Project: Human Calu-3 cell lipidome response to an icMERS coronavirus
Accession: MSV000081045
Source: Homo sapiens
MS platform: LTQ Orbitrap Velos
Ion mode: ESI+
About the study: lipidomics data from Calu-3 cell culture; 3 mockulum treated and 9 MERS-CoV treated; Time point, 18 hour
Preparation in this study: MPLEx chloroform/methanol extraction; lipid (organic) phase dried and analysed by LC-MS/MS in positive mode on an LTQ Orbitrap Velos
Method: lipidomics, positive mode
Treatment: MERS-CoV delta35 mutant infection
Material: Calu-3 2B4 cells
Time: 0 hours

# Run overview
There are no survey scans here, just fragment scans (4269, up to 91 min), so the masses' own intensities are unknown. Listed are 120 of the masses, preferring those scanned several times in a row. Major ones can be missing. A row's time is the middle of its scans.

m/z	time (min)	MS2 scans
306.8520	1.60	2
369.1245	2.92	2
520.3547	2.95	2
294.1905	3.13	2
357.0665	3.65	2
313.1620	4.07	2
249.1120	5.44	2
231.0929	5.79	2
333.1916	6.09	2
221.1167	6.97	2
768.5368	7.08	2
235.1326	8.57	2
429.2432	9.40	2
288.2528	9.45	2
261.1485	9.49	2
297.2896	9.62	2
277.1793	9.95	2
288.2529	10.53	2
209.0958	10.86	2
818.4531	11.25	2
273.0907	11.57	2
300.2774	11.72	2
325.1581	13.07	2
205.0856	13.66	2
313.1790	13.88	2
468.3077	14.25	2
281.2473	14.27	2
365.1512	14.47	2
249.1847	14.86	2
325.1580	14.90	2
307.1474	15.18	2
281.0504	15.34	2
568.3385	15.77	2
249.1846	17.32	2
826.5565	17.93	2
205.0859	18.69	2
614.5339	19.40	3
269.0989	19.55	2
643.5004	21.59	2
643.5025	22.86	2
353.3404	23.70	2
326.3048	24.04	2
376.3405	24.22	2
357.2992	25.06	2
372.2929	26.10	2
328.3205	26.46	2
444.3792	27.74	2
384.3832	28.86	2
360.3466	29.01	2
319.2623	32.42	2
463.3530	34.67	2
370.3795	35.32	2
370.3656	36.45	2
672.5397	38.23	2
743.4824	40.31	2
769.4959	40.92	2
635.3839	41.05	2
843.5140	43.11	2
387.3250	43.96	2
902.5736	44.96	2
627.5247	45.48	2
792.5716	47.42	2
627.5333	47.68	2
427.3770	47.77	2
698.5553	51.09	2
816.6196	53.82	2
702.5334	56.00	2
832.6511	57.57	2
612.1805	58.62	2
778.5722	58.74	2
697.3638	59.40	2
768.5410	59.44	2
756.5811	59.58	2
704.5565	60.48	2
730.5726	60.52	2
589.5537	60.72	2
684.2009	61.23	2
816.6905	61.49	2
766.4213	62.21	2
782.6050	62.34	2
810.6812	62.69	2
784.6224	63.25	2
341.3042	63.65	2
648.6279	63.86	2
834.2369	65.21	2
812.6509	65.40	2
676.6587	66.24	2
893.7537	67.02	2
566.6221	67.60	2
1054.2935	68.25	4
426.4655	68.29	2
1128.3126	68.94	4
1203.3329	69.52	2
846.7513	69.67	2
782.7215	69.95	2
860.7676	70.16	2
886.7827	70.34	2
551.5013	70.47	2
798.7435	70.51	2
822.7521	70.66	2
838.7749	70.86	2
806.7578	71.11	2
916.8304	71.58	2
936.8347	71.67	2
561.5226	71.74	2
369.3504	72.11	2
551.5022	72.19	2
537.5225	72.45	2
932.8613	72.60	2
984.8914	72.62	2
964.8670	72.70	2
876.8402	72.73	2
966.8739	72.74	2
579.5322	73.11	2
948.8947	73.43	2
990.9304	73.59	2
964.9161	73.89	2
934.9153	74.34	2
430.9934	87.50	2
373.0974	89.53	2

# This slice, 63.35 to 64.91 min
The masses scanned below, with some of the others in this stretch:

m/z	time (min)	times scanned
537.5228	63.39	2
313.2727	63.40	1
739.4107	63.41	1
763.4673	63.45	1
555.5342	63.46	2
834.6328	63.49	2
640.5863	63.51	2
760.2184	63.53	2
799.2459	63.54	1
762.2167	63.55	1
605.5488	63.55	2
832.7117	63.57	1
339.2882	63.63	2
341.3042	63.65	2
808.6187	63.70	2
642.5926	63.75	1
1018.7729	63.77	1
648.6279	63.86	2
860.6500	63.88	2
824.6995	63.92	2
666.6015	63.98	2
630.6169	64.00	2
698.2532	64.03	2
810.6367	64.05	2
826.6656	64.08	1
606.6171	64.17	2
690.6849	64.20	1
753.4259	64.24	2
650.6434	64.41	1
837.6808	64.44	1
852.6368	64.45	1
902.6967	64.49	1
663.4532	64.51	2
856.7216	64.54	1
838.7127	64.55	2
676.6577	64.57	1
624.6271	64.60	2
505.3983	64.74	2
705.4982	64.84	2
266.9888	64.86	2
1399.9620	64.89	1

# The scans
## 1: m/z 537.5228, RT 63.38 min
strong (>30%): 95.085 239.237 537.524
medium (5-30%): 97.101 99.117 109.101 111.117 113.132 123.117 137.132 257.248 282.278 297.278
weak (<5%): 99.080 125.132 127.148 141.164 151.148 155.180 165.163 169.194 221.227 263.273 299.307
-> Tentative composition C35H69O3+. This ion alone may not settle the call.

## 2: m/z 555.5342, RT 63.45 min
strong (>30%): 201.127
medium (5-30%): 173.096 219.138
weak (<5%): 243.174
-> Tentative composition C35H71O4+. This scan alone may not settle the call.

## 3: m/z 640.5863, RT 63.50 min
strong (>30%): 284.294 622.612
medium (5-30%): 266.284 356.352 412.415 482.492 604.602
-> Ion formula C39H78NO5+; adduct and structure open. Much of the strong signal is not assigned to this ion.

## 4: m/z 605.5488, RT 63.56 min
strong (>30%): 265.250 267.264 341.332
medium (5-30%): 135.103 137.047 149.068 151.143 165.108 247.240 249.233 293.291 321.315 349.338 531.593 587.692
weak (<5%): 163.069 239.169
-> Tentative composition C39H73O4+. This scan alone may not settle the call.

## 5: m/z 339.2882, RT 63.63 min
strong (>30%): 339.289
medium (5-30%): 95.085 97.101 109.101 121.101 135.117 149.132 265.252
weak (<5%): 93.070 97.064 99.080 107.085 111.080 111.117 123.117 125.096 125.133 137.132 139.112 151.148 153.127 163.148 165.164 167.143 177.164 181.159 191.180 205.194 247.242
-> Ion C21H39O3+, likely [M+H-H2O]+ of C21H40O4; structure open.

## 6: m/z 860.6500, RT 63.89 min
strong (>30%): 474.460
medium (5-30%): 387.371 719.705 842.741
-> Ion formula C51H91NO7P+; adduct and structure open. This scan alone may not settle the call.

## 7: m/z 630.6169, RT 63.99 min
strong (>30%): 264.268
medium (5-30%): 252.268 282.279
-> A weak lead: Cer 42:2;O2, C42H81NO3, [M+H-H2O]+.

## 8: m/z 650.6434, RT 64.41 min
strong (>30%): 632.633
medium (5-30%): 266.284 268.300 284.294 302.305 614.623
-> A weak lead: Cer 42:1;O2, C42H83NO3, [M+H]+.

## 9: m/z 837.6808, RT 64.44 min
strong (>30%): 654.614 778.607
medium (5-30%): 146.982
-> Likely the lipid SM 42:1;O2 (C47H95N2O6P, [M+Na]+).

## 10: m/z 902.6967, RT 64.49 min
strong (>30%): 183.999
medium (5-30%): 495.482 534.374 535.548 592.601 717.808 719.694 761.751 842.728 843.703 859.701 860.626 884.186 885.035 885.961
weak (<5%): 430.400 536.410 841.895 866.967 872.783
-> Lipid PC O-44:4 (C52H98NO7P, [M+Na]+); chains and positions are not fixed. This ion alone may not settle the call.

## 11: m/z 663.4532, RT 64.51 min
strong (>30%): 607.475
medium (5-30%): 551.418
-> Ion formula C42H64O4P+; adduct and structure open. This scan alone may not settle the call.

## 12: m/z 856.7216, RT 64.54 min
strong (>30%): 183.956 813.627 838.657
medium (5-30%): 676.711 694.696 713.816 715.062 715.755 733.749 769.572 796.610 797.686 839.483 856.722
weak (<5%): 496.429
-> Tentative composition C50H98NO9+. This scan alone may not settle the call. Much of the strong signal is not assigned to this ion.

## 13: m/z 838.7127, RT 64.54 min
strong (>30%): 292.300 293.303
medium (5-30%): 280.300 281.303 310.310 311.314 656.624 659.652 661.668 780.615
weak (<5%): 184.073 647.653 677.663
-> A weak lead: HexCer 44:2;O2, C50H95NO8, [M+H]+.

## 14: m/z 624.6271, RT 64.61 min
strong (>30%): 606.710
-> Ion formula C40H82NO3+; adduct and structure open. This scan alone may not settle the call. Much of the strong signal is not assigned to this ion.

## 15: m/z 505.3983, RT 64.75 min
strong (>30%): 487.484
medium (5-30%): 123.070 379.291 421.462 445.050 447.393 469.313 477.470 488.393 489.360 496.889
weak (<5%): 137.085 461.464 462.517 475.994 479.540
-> Tentative composition C30H53N2O4+. This scan alone may not settle the call.

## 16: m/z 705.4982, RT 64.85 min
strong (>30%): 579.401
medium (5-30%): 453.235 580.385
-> Tentative composition C45H70O4P+. This scan alone may not settle the call.

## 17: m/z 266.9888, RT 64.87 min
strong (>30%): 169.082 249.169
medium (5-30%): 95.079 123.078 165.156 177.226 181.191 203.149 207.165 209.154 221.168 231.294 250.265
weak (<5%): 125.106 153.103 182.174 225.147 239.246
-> Reads as inorganic or metal-containing ion. This scan alone may not settle the call.

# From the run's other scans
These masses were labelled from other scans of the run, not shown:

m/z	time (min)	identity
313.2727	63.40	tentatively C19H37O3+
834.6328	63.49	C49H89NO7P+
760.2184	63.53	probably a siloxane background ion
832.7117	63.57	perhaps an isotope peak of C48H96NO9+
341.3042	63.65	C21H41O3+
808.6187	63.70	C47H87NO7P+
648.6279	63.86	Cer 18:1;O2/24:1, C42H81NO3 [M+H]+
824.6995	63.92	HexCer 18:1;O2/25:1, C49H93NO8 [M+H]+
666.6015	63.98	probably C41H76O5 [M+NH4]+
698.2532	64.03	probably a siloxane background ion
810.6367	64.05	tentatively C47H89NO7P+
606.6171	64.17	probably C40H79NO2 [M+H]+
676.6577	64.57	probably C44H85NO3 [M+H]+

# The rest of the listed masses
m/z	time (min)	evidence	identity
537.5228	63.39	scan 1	tentatively C35H69O3+
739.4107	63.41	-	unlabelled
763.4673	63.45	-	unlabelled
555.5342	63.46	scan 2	tentatively C35H71O4+
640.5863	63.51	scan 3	probably C39H78NO5+ (the spectrum may be mixed)
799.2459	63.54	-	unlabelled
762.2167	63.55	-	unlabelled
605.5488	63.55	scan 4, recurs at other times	tentatively C39H73O4+ (perhaps background, or a peak's tail)
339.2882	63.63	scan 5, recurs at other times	probably C21H40O4 [M+H-H2O]+ (perhaps background, or a peak's tail)
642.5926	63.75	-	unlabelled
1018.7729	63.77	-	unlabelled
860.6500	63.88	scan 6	probably C51H91NO7P+
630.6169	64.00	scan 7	tentatively Cer 42:2;O2, C42H81NO3 [M+H-H2O]+
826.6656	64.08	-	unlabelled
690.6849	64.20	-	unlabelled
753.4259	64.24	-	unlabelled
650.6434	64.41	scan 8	tentatively Cer 42:1;O2, C42H83NO3 [M+H]+
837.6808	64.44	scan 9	likely SM 42:1;O2, C47H95N2O6P [M+Na]+
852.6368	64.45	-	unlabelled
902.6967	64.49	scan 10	likely PC O-44:4, C52H98NO7P [M+Na]+
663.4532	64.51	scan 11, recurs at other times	probably C42H64O4P+ (perhaps background, or a peak's tail)
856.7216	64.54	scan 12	tentatively C50H98NO9+ (the spectrum may be mixed)
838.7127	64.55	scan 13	tentatively HexCer 44:2;O2, C50H95NO8 [M+H]+
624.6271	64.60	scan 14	probably C40H82NO3+ (the spectrum may be mixed)
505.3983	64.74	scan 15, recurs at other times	tentatively C30H53N2O4+ (perhaps background, or a peak's tail)
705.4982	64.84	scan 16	tentatively C45H70O4P+
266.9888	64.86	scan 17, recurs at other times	probably an inorganic or metal-containing ion (perhaps background, or a peak's tail)
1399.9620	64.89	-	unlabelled